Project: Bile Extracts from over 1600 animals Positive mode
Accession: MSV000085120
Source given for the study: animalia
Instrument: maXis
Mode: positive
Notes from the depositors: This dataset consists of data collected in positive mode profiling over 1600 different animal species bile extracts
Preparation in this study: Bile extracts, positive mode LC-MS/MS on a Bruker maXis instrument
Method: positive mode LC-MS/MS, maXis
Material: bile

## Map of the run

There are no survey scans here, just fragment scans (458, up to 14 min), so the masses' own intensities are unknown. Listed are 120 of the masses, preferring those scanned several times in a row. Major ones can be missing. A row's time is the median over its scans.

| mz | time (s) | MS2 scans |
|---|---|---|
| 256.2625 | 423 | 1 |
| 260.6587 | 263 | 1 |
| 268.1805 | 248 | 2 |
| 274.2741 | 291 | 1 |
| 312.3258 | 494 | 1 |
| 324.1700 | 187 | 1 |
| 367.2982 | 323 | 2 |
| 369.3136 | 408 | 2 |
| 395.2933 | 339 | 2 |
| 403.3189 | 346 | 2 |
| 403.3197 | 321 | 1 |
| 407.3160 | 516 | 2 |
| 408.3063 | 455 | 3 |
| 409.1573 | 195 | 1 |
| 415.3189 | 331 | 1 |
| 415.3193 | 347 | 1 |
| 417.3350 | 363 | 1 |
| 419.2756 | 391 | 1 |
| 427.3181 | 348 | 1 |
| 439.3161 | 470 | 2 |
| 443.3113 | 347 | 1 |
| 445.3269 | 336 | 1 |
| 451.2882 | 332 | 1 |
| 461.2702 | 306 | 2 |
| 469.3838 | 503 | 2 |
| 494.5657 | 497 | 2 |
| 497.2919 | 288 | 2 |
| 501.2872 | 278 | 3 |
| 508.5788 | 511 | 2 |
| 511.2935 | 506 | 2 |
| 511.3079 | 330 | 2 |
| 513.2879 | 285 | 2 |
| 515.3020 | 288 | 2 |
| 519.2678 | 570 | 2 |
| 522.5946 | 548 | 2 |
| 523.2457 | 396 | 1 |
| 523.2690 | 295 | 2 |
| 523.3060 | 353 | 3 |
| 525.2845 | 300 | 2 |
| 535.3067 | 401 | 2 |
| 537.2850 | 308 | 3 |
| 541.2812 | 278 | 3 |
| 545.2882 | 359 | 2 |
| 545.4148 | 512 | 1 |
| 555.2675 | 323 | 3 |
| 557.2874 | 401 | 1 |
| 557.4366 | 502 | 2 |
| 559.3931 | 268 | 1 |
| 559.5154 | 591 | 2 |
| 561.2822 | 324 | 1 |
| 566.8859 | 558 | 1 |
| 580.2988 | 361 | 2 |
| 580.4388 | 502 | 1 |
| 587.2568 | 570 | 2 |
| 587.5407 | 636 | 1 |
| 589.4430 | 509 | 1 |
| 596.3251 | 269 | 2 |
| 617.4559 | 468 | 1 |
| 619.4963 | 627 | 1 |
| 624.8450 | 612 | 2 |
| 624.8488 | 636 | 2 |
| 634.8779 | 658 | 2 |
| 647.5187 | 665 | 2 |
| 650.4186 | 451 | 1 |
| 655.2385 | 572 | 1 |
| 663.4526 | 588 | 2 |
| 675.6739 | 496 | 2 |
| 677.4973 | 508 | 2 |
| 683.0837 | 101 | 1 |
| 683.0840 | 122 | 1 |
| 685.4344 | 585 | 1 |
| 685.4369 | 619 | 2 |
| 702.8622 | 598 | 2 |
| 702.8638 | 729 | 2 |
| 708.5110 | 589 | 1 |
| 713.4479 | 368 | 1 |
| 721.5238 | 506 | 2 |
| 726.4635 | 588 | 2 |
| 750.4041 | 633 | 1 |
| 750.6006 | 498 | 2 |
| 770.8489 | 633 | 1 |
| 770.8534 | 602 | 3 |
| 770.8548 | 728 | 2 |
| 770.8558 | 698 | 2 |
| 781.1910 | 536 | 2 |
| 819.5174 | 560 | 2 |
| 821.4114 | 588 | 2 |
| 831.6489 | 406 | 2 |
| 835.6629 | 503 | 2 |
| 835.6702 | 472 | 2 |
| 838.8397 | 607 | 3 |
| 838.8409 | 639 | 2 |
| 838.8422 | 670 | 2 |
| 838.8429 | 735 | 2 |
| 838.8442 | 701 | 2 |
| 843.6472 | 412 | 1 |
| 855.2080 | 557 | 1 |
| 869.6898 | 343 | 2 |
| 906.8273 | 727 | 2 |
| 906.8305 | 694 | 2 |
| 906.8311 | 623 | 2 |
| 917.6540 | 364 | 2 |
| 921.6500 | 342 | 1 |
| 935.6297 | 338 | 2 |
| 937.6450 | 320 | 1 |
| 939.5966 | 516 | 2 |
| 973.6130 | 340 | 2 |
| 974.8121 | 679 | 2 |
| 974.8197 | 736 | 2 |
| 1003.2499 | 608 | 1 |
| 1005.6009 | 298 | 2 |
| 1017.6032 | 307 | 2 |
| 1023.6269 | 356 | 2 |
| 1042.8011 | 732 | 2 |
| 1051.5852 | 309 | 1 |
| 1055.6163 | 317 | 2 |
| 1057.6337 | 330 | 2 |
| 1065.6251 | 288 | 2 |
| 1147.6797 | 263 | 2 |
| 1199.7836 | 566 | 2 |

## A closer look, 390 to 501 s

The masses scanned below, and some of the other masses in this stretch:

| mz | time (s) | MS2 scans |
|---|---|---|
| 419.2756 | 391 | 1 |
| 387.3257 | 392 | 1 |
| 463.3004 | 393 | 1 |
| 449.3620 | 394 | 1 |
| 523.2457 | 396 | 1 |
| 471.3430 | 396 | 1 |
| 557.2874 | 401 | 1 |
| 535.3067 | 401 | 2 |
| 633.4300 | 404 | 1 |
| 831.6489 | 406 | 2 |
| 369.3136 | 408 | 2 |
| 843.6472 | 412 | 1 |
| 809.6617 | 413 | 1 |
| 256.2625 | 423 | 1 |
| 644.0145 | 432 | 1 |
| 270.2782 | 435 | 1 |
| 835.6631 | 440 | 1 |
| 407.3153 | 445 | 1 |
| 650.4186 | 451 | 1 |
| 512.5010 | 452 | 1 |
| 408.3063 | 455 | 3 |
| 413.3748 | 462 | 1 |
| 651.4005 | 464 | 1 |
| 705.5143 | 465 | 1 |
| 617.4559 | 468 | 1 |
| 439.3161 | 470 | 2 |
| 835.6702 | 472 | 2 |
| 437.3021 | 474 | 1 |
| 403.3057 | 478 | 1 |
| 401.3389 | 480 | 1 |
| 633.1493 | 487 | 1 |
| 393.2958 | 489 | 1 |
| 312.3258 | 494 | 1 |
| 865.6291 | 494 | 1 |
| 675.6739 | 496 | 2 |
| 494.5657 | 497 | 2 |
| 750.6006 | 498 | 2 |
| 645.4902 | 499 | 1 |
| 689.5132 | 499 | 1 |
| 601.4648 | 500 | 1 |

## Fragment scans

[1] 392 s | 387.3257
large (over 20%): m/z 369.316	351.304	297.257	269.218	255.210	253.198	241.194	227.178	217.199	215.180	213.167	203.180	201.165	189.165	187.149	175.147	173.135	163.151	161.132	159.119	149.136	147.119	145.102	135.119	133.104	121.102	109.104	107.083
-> Tentative composition C26H43O2+. Estimated probability 0.86.
Peak assignments: 121.102: C9H13+ | 145.102: C11H13+ | 161.132: C12H17+ | 175.147: C13H19+ | 187.149: C14H19+ | 189.165: C14H21+ | 201.165: C15H21+ | 203.180: C15H23+ | 215.180: C16H23+ | 227.178: C17H23+ | 241.194: C18H25+ | 255.210: C19H27+ | 297.257: C22H33+ (C4H10O2 lost) | 351.304: C26H39+ (2 H2O lost) | 369.316: C26H41O+ (H2O lost)
Possible structures (probability): CC(=O)CCCC(C)C1CCC2C3CC=C4CC(O)CCC4(C)C3CCC12C as [M+H]+ (0.10) | CCC(=O)CCC(C)C1CCC2C3CC=C4CC(O)CCC4(C)C3CCC12C as [M+H]+ (0.05) | CC(COCC(C)(C)O)C1CCC2C3CC=C4CC(O)CCC4(C)C3CCC12C as [M+H-H2O]+ (0.03) | CC(C=CCCCO)C1CCC2C3CC=C4CC(O)CCC4(C)C3CCC12C as [M+H]+ (0.03) | something else (0.79)

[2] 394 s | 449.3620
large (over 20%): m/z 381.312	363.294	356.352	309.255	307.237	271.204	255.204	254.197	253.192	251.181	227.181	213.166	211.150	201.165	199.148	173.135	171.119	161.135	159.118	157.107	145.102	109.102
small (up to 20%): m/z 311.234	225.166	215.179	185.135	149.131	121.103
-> Small ions: 109.102 C8H13+.

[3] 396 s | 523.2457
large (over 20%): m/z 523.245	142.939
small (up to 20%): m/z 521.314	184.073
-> Tentative composition C22H45KO9P+. Another ion of the same compound would help confirm this. Some main peaks are unassigned, so the spectrum may be mixed.

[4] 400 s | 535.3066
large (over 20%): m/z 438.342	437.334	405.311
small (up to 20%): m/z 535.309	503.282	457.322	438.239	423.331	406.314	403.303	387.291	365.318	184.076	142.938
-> Tentative composition C26H48O9P+. Another ion of the same compound would help confirm this. Some main peaks are unassigned, so the spectrum may be mixed.

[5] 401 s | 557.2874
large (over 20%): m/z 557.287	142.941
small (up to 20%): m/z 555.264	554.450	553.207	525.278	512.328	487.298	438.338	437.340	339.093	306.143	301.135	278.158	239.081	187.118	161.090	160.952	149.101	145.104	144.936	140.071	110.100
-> The ion is C26H47NaO9P+. Another ion of the same compound would help confirm this.

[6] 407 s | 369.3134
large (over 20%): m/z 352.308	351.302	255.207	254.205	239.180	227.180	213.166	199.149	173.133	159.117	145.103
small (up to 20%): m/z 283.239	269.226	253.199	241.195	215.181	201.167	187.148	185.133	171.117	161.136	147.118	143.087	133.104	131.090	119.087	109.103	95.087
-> Ion C26H41O+, likely [M+H-2H2O]+ of C26H44O3; structure open. Estimated probability 0.90. Likely class: Steroids and steroid derivatives.
Peak assignments: 109.103: C8H13+ | 143.087: C11H11+ | 159.117: C12H15+ | 171.117: C13H15+ | 173.133: C13H17+ | 185.133: C14H17+ | 187.148: C14H19+ | 199.149: C15H19+ | 215.181: C16H23+ | 227.180: C17H23+ | 239.180: C18H23+ | 241.195: C18H25+ | 269.226: C20H29+ | 283.239: C21H31+ (C5H10O lost) | 351.302: C26H39+ (H2O lost)
Possible structures for C26H44O3 [M+H-2H2O]+ (probability): C=C(C)CCC(C)C1CCC2C3C(O)CC4CC(O)CCC4(C)C3CC(O)C12C (0.20) | C=CCCCC(C)C1CCC2C3C(O)CC4CC(O)CCC4(C)C3CC(O)C12C (in silico) (0.11) | something else (0.69)

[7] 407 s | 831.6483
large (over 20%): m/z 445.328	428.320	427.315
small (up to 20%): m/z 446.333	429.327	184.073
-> Elutes with scan 6, and the two masses fit one molecule, C26H44O3, as [M+H-2H2O]+ there and [2M+Na]+ here. That would make the ion C52H88NaO6+.
Peak assignments: 427.315: C26H44NaO3+

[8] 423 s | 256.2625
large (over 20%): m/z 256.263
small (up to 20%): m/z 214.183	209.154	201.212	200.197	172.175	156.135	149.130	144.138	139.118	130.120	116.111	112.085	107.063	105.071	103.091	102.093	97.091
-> Tentative composition C16H34NO+.

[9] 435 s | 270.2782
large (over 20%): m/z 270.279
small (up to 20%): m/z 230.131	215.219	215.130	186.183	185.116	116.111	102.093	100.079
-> Ion C17H36NO+, likely [M+H]+ of C17H35NO; structure open.

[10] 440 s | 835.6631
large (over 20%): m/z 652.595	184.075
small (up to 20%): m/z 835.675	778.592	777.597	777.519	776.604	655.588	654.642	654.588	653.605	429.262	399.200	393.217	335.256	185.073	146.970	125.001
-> Ion C49H92N2O6P+, likely [M+H]+ of C49H91N2O6P; structure open. Estimated probability 0.76.
Peak assignments: 184.075: C12H10NO+ | 777.597: C45H82N2O6P+ (C4H10 lost) | 835.675: C49H92N2O6P+ precursor

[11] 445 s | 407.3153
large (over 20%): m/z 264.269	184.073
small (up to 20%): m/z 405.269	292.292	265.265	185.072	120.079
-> Formula candidates: C26H39N4+ 0.09.

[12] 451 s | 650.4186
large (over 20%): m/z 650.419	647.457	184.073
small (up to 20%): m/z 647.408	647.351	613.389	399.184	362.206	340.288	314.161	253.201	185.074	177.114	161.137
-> Level 3: PC O-28:7 | C36H60NO7P | [M+H]+.
Peak assignments: 184.073: C5H15NO4P+ | 362.206: C17H33NO5P+ | 650.419: C36H61NO7P+ precursor

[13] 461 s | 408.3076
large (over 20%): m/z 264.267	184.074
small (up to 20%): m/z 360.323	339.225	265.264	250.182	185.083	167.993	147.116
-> Formula candidates: C24H42NO4+ 0.44.

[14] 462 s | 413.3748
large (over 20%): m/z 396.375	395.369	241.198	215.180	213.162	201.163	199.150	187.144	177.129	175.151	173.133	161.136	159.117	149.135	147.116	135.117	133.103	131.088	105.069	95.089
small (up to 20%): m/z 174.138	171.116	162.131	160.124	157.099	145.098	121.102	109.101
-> The ion is C29H49O+. Estimated probability 0.99.
Peak assignments: 105.069: C8H9+ | 109.101: C8H13+ | 121.102: C9H13+ | 135.117: C10H15+ | 147.116: C11H15+ | 159.117: C12H15+ | 171.116: C13H15+ | 173.133: C13H17+ | 201.163: C15H21+ | 213.162: C16H21+ | 215.180: C16H23+ | 395.369: C29H47+ (H2O lost)

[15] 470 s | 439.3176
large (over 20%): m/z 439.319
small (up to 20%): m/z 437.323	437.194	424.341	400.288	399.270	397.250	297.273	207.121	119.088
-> The ion is C27H44NaO3+. Another ion of the same compound would help confirm this.

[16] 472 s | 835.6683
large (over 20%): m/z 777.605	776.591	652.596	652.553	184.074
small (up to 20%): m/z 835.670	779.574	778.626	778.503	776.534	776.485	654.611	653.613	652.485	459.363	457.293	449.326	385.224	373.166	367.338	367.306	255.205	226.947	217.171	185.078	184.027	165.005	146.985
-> Ion C49H92N2O6P+, likely [M+H-H2O]+ of C49H93N2O7P; structure open. Estimated probability 0.76.
Peak assignments: 146.985: C4H4O4P+ | 165.005: C3H6N2O4P+ | 255.205: C14H27N2O2+ | 367.306: C18H44N2O3P+ | 367.338: C27H43+ | 776.591: C46H83NO6P+ (C3H9N lost) | 835.670: C49H92N2O6P+ precursor

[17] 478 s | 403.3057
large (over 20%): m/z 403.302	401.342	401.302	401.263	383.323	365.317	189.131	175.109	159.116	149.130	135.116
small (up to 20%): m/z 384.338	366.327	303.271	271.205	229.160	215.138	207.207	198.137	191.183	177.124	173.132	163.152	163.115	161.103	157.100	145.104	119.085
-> Small ions: 119.085 C9H11+.

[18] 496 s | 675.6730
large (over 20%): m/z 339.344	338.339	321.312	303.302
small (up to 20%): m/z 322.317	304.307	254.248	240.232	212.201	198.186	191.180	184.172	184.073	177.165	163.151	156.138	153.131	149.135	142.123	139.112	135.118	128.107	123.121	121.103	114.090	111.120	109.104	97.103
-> The ion is C44H87N2O2+. Estimated probability 0.99. Likely class: Fatty Acyls.
Peak assignments: 114.090: C6H12NO+ | 128.107: C7H14NO+ | 135.118: C10H15+ | 139.112: C9H15O+ | 142.123: C8H16NO+ | 156.138: C9H18NO+ | 191.180: C14H23+ | 198.186: C12H24NO+ | 212.201: C13H26NO+ | 240.232: C15H30NO+ | 254.248: C16H32NO+ | 321.312: C22H41O+ | 338.339: C22H44NO+

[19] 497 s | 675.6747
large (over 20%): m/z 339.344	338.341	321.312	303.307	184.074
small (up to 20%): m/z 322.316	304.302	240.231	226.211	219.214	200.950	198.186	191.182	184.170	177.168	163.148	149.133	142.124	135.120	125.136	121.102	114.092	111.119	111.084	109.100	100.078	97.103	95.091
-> The ion at 338.341 would be the monomer if this is a proton-bound dimer. Formula candidates: C44H87N2O2+ 0.52. Assuming C44H87N2O2+: assigned product ions: 338.341 C22H44NO+, 321.312 C22H41O+, 304.302 C21H38N+, 240.231 C15H30NO+, 198.186 C12H24NO+, 184.170 C11H22NO+, 163.148 C12H19+, 149.133 C11H17+, 142.124 C8H16NO+, 121.102 C9H13+, 114.092 C6H12NO+, 109.100 C8H13+.

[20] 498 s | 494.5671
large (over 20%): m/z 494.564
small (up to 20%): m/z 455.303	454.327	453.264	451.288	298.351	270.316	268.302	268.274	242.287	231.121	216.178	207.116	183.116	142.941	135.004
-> [M]+ of C34H72N; a weak lead is Dihexadecyldimethylammonium, CCCCCCCCCCCCCCCC[N+](C)(C)CCCCCCCCCCCCCCCC or something close to it.

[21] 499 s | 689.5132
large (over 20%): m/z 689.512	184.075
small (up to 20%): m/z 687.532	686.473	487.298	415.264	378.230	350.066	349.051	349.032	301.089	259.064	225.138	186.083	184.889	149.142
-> Likely inorganic or metal-containing ion. This scan alone may not settle the call. Estimated probability 0.78.

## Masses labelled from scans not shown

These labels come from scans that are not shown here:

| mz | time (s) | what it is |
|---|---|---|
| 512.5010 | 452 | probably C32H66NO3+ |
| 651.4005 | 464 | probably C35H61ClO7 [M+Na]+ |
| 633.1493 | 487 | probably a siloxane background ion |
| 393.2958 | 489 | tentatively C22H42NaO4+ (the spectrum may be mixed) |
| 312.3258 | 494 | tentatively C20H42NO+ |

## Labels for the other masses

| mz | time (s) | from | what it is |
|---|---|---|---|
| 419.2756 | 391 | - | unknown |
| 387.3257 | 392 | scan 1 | tentatively C26H43O2+ |
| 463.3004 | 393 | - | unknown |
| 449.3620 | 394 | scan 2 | unknown |
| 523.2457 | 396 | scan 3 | tentatively C22H45KO9P+ (the spectrum may be mixed) |
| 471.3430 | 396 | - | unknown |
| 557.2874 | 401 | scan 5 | probably C26H47NaO9P+ |
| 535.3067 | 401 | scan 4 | tentatively C26H48O9P+ (the spectrum may be mixed) |
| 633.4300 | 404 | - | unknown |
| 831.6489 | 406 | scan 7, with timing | probably [2M+Na]+ of the molecule that gives 369.3136 (C26H44O3) |
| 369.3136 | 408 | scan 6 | probably C26H44O3 [M+H-2H2O]+ |
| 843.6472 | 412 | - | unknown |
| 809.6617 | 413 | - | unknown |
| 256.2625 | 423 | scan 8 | tentatively C16H34NO+ |
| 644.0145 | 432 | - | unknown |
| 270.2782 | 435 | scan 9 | probably C17H35NO [M+H]+ |
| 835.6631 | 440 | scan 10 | probably C49H91N2O6P [M+H]+ |
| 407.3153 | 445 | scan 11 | unknown |
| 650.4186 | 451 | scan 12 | PC O-28:7, C36H60NO7P [M+H]+ |
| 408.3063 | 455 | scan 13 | unknown |
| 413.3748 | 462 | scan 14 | C29H49O+ |
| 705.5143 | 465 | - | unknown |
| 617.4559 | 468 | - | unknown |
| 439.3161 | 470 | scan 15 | probably C27H44NaO3+ |
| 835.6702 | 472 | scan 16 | probably C49H93N2O7P [M+H-H2O]+ |
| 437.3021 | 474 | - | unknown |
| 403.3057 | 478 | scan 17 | unknown |
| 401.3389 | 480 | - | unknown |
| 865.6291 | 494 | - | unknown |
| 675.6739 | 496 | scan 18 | C44H87N2O2+ |
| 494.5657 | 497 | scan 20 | tentatively Dihexadecyldimethylammonium or an isomer, C34H72N [M]+, usually a lab contaminant |
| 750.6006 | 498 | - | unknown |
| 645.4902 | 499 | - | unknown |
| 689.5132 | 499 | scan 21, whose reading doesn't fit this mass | unknown |
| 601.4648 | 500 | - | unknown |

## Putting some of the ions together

- At 408 s, 2 masses probably come from one molecule, C26H44O3: 369.3136 [M+H-2H2O]+ and 831.6489 [2M+Na]+.